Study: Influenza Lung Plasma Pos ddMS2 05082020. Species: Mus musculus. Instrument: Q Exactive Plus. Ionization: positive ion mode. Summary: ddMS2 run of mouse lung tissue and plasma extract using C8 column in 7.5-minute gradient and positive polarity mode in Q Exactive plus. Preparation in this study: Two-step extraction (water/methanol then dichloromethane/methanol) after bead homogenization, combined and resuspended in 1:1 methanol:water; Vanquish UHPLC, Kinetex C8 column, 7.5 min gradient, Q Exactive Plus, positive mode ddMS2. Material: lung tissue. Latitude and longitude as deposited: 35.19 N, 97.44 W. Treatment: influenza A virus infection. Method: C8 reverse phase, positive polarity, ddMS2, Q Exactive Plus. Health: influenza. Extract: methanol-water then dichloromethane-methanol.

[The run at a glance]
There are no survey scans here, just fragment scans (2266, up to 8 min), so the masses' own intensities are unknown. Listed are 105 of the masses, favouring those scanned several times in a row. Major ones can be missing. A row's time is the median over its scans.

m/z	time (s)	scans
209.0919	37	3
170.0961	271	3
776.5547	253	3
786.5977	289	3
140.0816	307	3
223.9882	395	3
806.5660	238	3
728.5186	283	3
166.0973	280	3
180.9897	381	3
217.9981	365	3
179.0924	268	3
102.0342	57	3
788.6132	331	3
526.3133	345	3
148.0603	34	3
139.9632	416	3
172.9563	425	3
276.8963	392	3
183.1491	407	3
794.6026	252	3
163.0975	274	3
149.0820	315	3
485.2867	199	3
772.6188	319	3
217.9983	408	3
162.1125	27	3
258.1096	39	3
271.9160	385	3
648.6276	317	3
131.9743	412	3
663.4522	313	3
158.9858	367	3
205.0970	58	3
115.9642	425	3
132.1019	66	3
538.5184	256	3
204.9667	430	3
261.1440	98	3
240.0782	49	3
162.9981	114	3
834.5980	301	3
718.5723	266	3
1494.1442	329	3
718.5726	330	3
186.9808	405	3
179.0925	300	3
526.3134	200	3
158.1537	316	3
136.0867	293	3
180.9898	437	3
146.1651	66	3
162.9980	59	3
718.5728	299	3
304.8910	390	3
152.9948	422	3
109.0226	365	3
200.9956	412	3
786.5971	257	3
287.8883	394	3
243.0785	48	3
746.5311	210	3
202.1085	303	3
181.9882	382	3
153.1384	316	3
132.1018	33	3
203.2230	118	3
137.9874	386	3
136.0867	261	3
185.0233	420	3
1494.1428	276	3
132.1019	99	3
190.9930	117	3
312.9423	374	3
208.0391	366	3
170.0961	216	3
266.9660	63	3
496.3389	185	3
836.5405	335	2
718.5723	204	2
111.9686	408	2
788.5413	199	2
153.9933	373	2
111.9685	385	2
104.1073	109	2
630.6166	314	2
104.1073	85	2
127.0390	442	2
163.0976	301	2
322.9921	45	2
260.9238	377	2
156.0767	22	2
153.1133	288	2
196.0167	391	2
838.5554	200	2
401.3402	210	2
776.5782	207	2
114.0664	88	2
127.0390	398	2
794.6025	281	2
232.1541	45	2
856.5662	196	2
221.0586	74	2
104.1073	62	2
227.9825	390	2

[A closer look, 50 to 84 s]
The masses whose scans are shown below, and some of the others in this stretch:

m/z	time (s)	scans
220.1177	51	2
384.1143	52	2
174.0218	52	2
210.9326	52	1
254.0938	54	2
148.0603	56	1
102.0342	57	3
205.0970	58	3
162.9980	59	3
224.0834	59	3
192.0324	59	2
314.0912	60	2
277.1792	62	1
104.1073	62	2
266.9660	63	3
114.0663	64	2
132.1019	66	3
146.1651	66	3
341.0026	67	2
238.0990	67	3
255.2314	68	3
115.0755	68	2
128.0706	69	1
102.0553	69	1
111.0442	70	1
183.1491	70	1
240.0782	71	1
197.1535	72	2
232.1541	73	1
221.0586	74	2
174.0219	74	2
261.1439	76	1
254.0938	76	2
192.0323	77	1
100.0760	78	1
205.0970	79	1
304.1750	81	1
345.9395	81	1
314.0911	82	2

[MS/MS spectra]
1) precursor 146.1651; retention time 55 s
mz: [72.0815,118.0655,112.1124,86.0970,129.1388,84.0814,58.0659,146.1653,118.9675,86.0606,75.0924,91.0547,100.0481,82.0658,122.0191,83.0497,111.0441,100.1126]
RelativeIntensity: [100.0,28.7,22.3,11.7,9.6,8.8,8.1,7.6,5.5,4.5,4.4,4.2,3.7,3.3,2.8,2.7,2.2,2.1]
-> Best structure, with high confidence: spermidine, NCCCCNCCCN (C7H19N3, [M+H]+).
Peak assignments: m/z 146.1653 C7H20N3+ (precursor) | m/z 129.1388 C7H17N2+ | m/z 86.0970 C5H12N+ | m/z 75.0924 C3H11N2+ | m/z 72.0815 C4H10N+ | m/z 58.0659 C3H8N+
Ranked candidates for C7H19N3 [M+H]+: spermidine, NCCCCNCCCN 0.94 | something else 0.06

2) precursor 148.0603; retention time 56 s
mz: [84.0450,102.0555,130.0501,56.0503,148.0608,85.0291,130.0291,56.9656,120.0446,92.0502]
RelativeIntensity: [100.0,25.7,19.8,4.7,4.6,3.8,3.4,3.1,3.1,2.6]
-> C5H9NO4, seen as [M+H]+. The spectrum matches glutamic acid, NC(CCC(=O)O)C(=O)O (MSI level 2).
Peak assignments: m/z 148.0608 C5H10NO4+ (precursor) | m/z 130.0501 C5H8NO3+ | m/z 102.0555 C4H8NO2+ | m/z 85.0291 C4H5O2+ | m/z 84.0450 C4H6NO+ | m/z 56.0503 C3H6N+

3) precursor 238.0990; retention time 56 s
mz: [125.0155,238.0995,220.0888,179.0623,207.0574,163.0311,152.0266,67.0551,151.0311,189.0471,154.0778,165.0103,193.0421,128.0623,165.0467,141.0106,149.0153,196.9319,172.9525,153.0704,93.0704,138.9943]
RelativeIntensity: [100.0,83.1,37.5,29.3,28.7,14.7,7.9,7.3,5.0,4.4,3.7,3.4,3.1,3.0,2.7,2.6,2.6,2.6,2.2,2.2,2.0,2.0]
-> Level 2: Ketamine | C13H16ClNO | [M+H]+ | CNC1(c2ccccc2Cl)CCCCC1=O.
Peak assignments: m/z 238.0995 C13H17ClNO+ (precursor) | m/z 220.0888 C13H15ClN+ | m/z 207.0574 C12H12ClO+ | m/z 189.0471 C12H10Cl+ | m/z 179.0623 C11H12Cl+ | m/z 165.0467 C10H10Cl+ | m/z 165.0103 C9H6ClO+ | m/z 163.0311 C10H8Cl+ | m/z 152.0266 C8H7ClN+ | m/z 151.0311 C9H8Cl+ | m/z 149.0153 C9H6Cl+ | m/z 141.0106 C7H6ClO+ | m/z 138.9943 C7H4ClO+ | m/z 125.0155 C7H6Cl+ chlorobenzyl | m/z 67.0551 C5H7+

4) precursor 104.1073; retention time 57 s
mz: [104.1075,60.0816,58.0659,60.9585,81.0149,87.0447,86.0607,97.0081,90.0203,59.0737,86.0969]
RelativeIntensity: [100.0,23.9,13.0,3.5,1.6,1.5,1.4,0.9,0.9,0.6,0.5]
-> Ion formula C5H14NO+; adduct and structure open. Likely class: Organonitrogen compounds.
Peak assignments: m/z 104.1075 C5H14NO+ (precursor) | m/z 60.0816 C3H10N+ | m/z 58.0659 C3H8N+

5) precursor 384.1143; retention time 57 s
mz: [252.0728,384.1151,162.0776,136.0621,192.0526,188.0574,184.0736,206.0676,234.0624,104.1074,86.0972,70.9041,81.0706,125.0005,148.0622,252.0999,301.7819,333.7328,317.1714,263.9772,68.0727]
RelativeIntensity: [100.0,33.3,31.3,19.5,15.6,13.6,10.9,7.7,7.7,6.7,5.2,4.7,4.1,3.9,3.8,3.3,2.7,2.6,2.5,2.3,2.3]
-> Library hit: S-N6-succinyladenosine; C14H17N5O8; [M+H]+; C1(O)C(O)C(CO)OC1n1cnc2c(NC(CC(=O)O)C(=O)O)ncnc21.
Peak assignments: m/z 384.1151 C14H18N5O8+ (precursor) | m/z 192.0526 C7H6N5O2+ | m/z 188.0574 C8H6N5O+ | m/z 148.0622 C6H6N5+ | m/z 136.0621 C5H6N5+ protonated adenine

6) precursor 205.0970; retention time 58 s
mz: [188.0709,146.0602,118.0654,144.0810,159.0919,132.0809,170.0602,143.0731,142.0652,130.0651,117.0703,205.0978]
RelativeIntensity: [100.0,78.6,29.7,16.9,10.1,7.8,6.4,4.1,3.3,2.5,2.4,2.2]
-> C11H12N2O2, seen as [M+H]+. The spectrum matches Tryptophan, NC(Cc1c[nH]c2ccccc12)C(=O)O (MSI level 2). Ambiguous: O=C(O)CNCc1c[nH]c2ccccc12 fits too.
Peak assignments: m/z 205.0978 C11H13N2O2+ (precursor) | m/z 188.0709 C11H10NO2+ | m/z 170.0602 C11H8NO+ | m/z 159.0919 C10H11N2+ | m/z 146.0602 C9H8NO+ | m/z 144.0810 C10H10N+ | m/z 142.0652 C10H8N+ | m/z 132.0809 C9H10N+ | m/z 130.0651 C9H8N+ | m/z 118.0654 C8H8N+ | m/z 117.0703 C9H9+

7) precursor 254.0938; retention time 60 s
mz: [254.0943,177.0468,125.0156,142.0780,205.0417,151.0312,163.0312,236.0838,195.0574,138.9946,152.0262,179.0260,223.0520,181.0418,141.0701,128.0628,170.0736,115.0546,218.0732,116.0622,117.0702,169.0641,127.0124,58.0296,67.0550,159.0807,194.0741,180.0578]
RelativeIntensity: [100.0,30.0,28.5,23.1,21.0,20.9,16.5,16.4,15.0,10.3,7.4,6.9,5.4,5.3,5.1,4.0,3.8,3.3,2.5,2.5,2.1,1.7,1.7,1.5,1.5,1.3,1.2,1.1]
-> C13H17ClNO2+; most likely C13H16ClNO2 as [M+H]+. No structure assigned.
Peak assignments: m/z 254.0943 C13H17ClNO2+ (precursor) | m/z 236.0838 C13H15ClNO+ | m/z 223.0520 C12H12ClO2+ | m/z 218.0732 C13H13ClN+ | m/z 205.0417 C12H10ClO+ | m/z 195.0574 C11H12ClO+ | m/z 194.0741 C11H13ClN+ | m/z 181.0418 C10H10ClO+ | m/z 179.0260 C10H8ClO+ | m/z 177.0468 C11H10Cl+ | m/z 170.0736 C9H13ClN+ | m/z 163.0312 C10H8Cl+ | m/z 159.0807 C11H11O+ | m/z 152.0262 C8H7ClN+ | m/z 151.0312 C9H8Cl+ | m/z 142.0780 C11H10+• | m/z 141.0701 C11H9+ | m/z 138.9946 C7H4ClO+ | m/z 128.0628 C10H8+• | m/z 125.0156 C7H6Cl+ | m/z 117.0702 C9H9+ | m/z 115.0546 C9H7+ | m/z 67.0550 C5H7+ | m/z 58.0296 C2H4NO+
Ranked candidates for C13H16ClNO2 [M+H]+: Cyclohexanone, 2-(2-chlorophenyl)-6-hydroxy-2-(methylamino), CNC1(c2ccccc2Cl)CCCC(O)C1=O 0.29 | CNC1(c2ccccc2Cl)CCC(O)CC1=O 0.18 | 4-Hydroxyketamine, CNC1(c2ccccc2Cl)CC(O)CCC1=O 0.13 | something else 0.40

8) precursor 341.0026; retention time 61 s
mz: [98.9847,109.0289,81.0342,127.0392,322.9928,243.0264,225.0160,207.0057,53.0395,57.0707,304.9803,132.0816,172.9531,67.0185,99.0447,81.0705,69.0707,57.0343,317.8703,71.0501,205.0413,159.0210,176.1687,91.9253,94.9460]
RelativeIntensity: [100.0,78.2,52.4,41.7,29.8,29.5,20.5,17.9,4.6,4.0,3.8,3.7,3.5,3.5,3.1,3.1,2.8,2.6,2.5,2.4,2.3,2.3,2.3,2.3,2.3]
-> C6H15O12P2+; most likely C6H14O12P2 as [M+H]+. No structure assigned.
Peak assignments: m/z 322.9928 C6H13O11P2+ | m/z 243.0264 C6H12O8P+ | m/z 127.0392 C6H7O3+ | m/z 109.0289 C6H5O2+ | m/z 98.9847 H4O4P+ | m/z 81.0342 C5H5O+ | m/z 57.0707 C4H9+ | m/z 53.0395 C4H5+
Ranked candidates for C6H14O12P2 [M+H]+: 1,6-di-O-phosphono-fructose, O=C(COP(=O)(O)O)C(O)C(O)C(O)COP(=O)(O)O 0.16 | Fosfructose, O=P(O)(O)OCC1OC(O)(COP(=O)(O)O)C(O)C1O 0.14 | 1D-Myo-inositol 1,3-bisphosphate, O=P(O)(O)OC1C(O)C(O)C(O)C(OP(=O)(O)O)C1O 0.09 | Glucose-1,6-diphosphate, O=P(O)(O)OCC1OC(OP(=O)(O)O)C(O)C(O)C1O 0.07 | O=P(O)(O)OCC1OC(O)C(OP(=O)(O)O)C(O)C1O (in silico) 0.04 | something else 0.50

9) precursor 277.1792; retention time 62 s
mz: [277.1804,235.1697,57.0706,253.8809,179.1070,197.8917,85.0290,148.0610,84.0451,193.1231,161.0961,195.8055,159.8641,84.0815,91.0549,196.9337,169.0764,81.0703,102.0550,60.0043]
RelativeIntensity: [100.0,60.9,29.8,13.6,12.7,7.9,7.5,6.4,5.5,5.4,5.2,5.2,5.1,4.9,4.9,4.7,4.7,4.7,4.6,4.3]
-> Ion formula C17H25O3+; adduct and structure open.
Peak assignments: m/z 277.1804 C17H25O3+ (precursor) | m/z 235.1697 C15H23O2+ | m/z 193.1231 C12H17O2+ | m/z 179.1070 C11H15O2+ | m/z 161.0961 C11H13O+ | m/z 91.0549 C7H7+ | m/z 85.0290 C4H5O2+ | m/z 81.0703 C6H9+ | m/z 57.0706 C4H9+

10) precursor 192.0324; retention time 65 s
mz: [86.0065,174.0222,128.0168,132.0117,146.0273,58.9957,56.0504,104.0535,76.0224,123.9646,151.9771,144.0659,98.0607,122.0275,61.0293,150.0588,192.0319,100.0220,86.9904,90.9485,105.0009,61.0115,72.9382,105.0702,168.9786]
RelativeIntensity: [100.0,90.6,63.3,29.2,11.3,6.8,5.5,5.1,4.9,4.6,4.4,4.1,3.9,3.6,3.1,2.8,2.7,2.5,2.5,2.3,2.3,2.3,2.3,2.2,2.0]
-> C6H10NO4S+; most likely C6H9NO4S as [M+H]+. No structure assigned.
Peak assignments: m/z 192.0319 C6H10NO4S+ (precursor) | m/z 174.0222 C6H8NO3S+ | m/z 146.0273 C5H8NO2S+ | m/z 144.0659 C6H10NO3+ | m/z 132.0117 C4H6NO2S+ | m/z 128.0168 C5H6NOS+ | m/z 104.0535 C4H10NS+ | m/z 86.0065 C3H4NS+ | m/z 76.0224 C2H6NS+ | m/z 58.9957 C2H3S+ | m/z 56.0504 C3H6N+
Ranked candidates for C6H9NO4S [M+H]+: 2-(carboxymethyl)-1,3-thiazolidine-4-carboxylic acid, O=C(O)CC1NC(C(=O)O)CS1 0.11 | 2-(2-oxopropanoylamino)-3-sulfanylpropanoic acid, CC(=O)C(=O)NC(CS)C(=O)O (in silico) 0.06 | 2-methyl-1,3-thiazolidine-2,4-dicarboxylic acid, CC1(C(=O)O)NC(C(=O)O)CS1 0.04 | something else 0.79

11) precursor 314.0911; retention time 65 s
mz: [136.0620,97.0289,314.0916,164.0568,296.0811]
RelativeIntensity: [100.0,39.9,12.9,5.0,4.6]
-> [M+H]+, C11H15N5O4S, CS(=O)CC1OC(n2cnc3c(N)ncnc32)C(O)C1O, 5'-Deoxy-5'-(methylsulfinyl)adenosine [level 2].
Peak assignments: m/z 314.0916 C11H16N5O4S+ (precursor) | m/z 164.0568 C6H6N5O+ | m/z 97.0289 C5H5O2+

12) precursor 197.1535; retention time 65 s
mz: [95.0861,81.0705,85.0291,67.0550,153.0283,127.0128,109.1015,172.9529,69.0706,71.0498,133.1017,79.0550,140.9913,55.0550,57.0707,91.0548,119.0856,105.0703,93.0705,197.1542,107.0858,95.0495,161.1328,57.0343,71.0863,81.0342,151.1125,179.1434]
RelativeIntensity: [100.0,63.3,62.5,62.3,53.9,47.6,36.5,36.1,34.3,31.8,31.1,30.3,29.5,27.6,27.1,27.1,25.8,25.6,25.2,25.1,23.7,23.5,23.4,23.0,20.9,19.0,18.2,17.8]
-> Ion formula C12H21O2+; adduct and structure open.
Peak assignments: m/z 197.1542 C12H21O2+ (precursor) | m/z 179.1434 C12H19O+ | m/z 161.1328 C12H17+ | m/z 151.1125 C10H15O+ | m/z 133.1017 C10H13+ | m/z 119.0856 C9H11+ | m/z 109.1015 C8H13+ | m/z 107.0858 C8H11+ | m/z 105.0703 C8H9+ | m/z 95.0861 C7H11+ | m/z 95.0495 C6H7O+ | m/z 93.0705 C7H9+ | m/z 91.0548 C7H7+ | m/z 85.0291 C4H5O2+ | m/z 81.0705 C6H9+ | m/z 81.0342 C5H5O+ | m/z 79.0550 C6H7+ | m/z 71.0863 C5H11+ | m/z 71.0498 C4H7O+ | m/z 69.0706 C5H9+ | m/z 67.0550 C5H7+ | m/z 57.0707 C4H9+ | m/z 57.0343 C3H5O+ | m/z 55.0550 C4H7+

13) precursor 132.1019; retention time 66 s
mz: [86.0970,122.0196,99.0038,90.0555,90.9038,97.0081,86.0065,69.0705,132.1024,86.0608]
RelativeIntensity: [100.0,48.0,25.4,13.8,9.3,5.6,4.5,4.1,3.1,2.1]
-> C6H14NO2+; most likely C6H13NO2 as [M+H]+. No structure assigned.
Peak assignments: m/z 132.1024 C6H14NO2+ (precursor) | m/z 90.0555 C3H8NO2+ | m/z 86.0970 C5H12N+ | m/z 69.0705 C5H9+
Ranked candidates for C6H13NO2 [M+H]+: Leucine, CC(C)CC(N)C(=O)O 0.25 | Isoleucine, CCC(C)C(N)C(=O)O 0.13 | Norleucine, CCCCC(N)C(=O)O 0.03 | something else 0.59

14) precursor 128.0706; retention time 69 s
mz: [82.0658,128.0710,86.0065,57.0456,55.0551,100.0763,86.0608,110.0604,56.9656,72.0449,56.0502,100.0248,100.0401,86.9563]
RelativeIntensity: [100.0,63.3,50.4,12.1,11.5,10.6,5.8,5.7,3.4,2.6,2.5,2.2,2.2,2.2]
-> Ion formula C6H10NO2+; adduct and structure open.
Peak assignments: m/z 128.0710 C6H10NO2+ (precursor) | m/z 110.0604 C6H8NO+ | m/z 100.0763 C5H10NO+ | m/z 86.0608 C4H8NO+ | m/z 82.0658 C5H8N+ | m/z 55.0551 C4H7+

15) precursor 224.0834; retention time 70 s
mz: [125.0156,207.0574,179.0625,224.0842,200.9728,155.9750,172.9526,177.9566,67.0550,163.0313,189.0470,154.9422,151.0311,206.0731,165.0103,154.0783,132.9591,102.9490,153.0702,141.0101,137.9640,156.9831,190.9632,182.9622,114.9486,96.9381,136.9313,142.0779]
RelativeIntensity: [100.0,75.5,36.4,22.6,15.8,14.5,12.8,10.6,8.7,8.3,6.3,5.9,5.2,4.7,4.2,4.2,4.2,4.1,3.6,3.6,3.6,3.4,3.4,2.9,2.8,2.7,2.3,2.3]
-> Ion formula C12H15ClNO+; adduct and structure open. Likely class: Benzene and substituted derivatives.
Peak assignments: m/z 224.0842 C12H15ClNO+ (precursor) | m/z 207.0574 C12H12ClO+ | m/z 206.0731 C12H13ClN+ | m/z 189.0470 C12H10Cl+ | m/z 179.0625 C11H12Cl+ | m/z 165.0103 C9H6ClO+ | m/z 163.0313 C10H8Cl+ | m/z 151.0311 C9H8Cl+ | m/z 125.0156 C7H6Cl+ | m/z 67.0550 C5H7+

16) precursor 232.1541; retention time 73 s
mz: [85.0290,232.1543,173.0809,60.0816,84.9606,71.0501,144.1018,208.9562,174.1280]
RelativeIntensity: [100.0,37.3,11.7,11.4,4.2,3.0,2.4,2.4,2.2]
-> [M]+ of CAR 4:0, C11H22NO4; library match, given at the level the spectrum supports.
Peak assignments: m/z 232.1543 C11H22NO4+ (precursor) | m/z 173.0809 C8H13O4+ | m/z 144.1018 C7H14NO2+ | m/z 85.0290 C4H5O2+ | m/z 71.0501 C4H7O+ | m/z 60.0816 C3H10N+

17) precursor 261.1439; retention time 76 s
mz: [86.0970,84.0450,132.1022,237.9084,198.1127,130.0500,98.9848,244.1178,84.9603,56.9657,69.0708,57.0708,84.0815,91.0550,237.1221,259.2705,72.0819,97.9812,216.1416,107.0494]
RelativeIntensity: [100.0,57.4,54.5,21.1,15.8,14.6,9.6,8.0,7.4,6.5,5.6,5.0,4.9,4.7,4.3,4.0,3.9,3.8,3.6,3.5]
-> C11H20N2O5, [M+H]+: gamma-Glutamylleucine or an isomer (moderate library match). CC(C)CC(NC(=O)CCC(N)C(=O)O)C(=O)O.
Peak assignments: m/z 198.1127 C10H16NO3+ | m/z 132.1022 C6H14NO2+ | m/z 130.0500 C5H8NO3+ | m/z 86.0970 C5H12N+ | m/z 84.0450 C4H6NO+

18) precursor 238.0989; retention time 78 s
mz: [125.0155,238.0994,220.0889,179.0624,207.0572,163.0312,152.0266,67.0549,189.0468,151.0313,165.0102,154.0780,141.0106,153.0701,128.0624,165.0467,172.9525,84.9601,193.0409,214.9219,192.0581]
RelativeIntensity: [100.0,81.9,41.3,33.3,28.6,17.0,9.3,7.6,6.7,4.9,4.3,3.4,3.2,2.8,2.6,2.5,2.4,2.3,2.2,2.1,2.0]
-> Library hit: Ketamine; C13H16ClNO; [M+H]+; CNC1(c2ccccc2Cl)CCCCC1=O.
Peak assignments: m/z 238.0994 C13H17ClNO+ (precursor) | m/z 220.0889 C13H15ClN+ | m/z 207.0572 C12H12ClO+ | m/z 189.0468 C12H10Cl+ | m/z 179.0624 C11H12Cl+ | m/z 165.0467 C10H10Cl+ | m/z 165.0102 C9H6ClO+ | m/z 163.0312 C10H8Cl+ | m/z 152.0266 C8H7ClN+ | m/z 151.0313 C9H8Cl+ | m/z 141.0106 C7H6ClO+ | m/z 125.0155 C7H6Cl+ chlorobenzyl | m/z 67.0549 C5H7+

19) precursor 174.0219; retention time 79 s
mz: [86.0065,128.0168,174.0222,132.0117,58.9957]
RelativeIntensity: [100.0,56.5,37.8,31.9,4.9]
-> Ion formula C6H8NO3S+; adduct and structure open.
Peak assignments: m/z 174.0222 C6H8NO3S+ (precursor) | m/z 132.0117 C4H6NO2S+ | m/z 128.0168 C5H6NOS+ | m/z 86.0065 C3H4NS+ | m/z 58.9957 C2H3S+

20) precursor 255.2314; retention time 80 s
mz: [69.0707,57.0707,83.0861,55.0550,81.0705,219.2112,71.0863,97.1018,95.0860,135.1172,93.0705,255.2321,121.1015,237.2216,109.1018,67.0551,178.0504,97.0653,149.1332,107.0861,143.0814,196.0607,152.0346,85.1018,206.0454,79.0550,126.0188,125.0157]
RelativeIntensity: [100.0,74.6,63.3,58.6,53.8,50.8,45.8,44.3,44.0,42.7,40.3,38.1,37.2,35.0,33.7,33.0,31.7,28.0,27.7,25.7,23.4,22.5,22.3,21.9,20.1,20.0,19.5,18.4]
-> Ion formula C16H31O2+; adduct and structure open.
Peak assignments: m/z 255.2321 C16H31O2+ (precursor) | m/z 237.2216 C16H29O+ | m/z 219.2112 C16H27+ | m/z 135.1172 C10H15+ | m/z 121.1015 C9H13+ | m/z 109.1018 C8H13+ | m/z 107.0861 C8H11+ | m/z 97.1018 C7H13+ | m/z 97.0653 C6H9O+ | m/z 95.0860 C7H11+ | m/z 93.0705 C7H9+ | m/z 85.1018 C6H13+ | m/z 83.0861 C6H11+ | m/z 81.0705 C6H9+ | m/z 79.0550 C6H7+ | m/z 71.0863 C5H11+ | m/z 69.0707 C5H9+ | m/z 67.0551 C5H7+ | m/z 57.0707 C4H9+ | m/z 55.0550 C4H7+

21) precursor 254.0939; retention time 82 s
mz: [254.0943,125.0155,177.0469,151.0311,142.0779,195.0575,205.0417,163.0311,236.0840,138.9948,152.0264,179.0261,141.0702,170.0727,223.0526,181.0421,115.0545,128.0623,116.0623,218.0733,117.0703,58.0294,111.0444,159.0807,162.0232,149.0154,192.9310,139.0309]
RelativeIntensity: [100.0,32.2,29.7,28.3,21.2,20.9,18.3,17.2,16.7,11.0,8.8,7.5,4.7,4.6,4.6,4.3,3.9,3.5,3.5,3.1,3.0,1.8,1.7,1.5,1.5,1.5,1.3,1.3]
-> C13H17ClNO2+; most likely C13H16ClNO2 as [M+H]+. No structure assigned. Likely class: Benzene and substituted derivatives.
Peak assignments: m/z 254.0943 C13H17ClNO2+ (precursor) | m/z 236.0840 C13H15ClNO+ | m/z 223.0526 C12H12ClO2+ | m/z 218.0733 C13H13ClN+ | m/z 205.0417 C12H10ClO+ | m/z 195.0575 C11H12ClO+ | m/z 181.0421 C10H10ClO+ | m/z 179.0261 C10H8ClO+ | m/z 177.0469 C11H10Cl+ | m/z 170.0727 C12H10O+• | m/z 163.0311 C10H8Cl+ | m/z 159.0807 C11H11O+ | m/z 152.0264 C8H7ClN+ | m/z 151.0311 C9H8Cl+ | m/z 149.0154 C9H6Cl+ | m/z 142.0779 C11H10+• | m/z 141.0702 C11H9+ | m/z 139.0309 C8H8Cl+ | m/z 138.9948 C7H4ClO+ | m/z 128.0623 C10H8+• | m/z 125.0155 C7H6Cl+ | m/z 117.0703 C9H9+ | m/z 116.0623 C9H8+• | m/z 115.0545 C9H7+ | m/z 111.0444 C6H7O2+ | m/z 58.0294 C2H4NO+
Ranked candidates for C13H16ClNO2 [M+H]+: Cyclohexanone, 2-(2-chlorophenyl)-6-hydroxy-2-(methylamino), CNC1(c2ccccc2Cl)CCCC(O)C1=O 0.35 | 4-Hydroxyketamine, CNC1(c2ccccc2Cl)CC(O)CCC1=O 0.12 | CNC1(c2ccccc2Cl)CCC(O)CC1=O 0.11 | something else 0.42

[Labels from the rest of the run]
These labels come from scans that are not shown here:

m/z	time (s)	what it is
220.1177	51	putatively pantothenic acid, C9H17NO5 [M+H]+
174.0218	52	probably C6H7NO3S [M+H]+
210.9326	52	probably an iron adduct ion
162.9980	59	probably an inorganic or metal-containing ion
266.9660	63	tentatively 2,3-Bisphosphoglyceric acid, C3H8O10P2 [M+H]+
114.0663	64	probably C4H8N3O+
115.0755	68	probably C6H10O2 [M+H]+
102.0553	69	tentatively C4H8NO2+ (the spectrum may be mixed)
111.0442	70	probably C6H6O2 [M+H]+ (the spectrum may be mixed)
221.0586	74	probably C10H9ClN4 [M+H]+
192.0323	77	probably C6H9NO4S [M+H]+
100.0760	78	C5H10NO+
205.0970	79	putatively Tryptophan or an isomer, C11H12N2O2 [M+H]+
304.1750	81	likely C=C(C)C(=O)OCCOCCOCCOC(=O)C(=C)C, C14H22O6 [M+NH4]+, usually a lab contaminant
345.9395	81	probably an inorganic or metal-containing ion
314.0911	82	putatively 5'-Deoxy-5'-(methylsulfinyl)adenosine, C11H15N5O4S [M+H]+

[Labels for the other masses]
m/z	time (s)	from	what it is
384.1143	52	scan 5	putatively S-N6-succinyladenosine, C14H17N5O8 [M+H]+
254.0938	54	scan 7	probably C13H16ClNO2 [M+H]+
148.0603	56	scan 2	putatively glutamic acid, C5H9NO4 [M+H]+
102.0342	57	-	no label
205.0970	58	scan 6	putatively Tryptophan or an isomer, C11H12N2O2 [M+H]+
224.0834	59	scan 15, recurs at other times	C12H15ClNO+ (perhaps background, or a peak's tail)
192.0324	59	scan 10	probably C6H9NO4S [M+H]+
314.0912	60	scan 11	putatively 5'-Deoxy-5'-(methylsulfinyl)adenosine, C11H15N5O4S [M+H]+
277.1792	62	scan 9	C17H25O3+
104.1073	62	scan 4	C5H14NO+
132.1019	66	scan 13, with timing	probably [M+NH4]+ of the molecule that gives 115.0755 (C6H10O2)
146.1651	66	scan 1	spermidine, C7H19N3 [M+H]+
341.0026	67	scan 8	probably C6H14O12P2 [M+H]+
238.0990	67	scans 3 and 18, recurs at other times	putatively Ketamine, C13H16ClNO [M+H]+ (perhaps background, or a peak's tail)
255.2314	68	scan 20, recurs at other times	C16H31O2+ (perhaps background, or a peak's tail)
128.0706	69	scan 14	C6H10NO2+
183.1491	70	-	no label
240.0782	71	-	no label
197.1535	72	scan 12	C12H21O2+
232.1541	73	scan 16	putatively CAR 4:0, C11H22NO4 [M]+
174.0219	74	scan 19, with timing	probably [M+H-H2O]+ of the molecule that gives 192.0323 (C6H9NO4S)
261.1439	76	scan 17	tentatively gamma-Glutamylleucine or an isomer, C11H20N2O5 [M+H]+
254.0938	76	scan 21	probably C13H16ClNO2 [M+H]+

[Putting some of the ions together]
- At 68 s, 2 masses probably come from one molecule, C6H10O2: 115.0755 [M+H]+ and 132.1019 [M+NH4]+.
- At 77 s, 2 masses probably come from one molecule, C6H9NO4S: 192.0323 [M+H]+ and 174.0219 [M+H-H2O]+.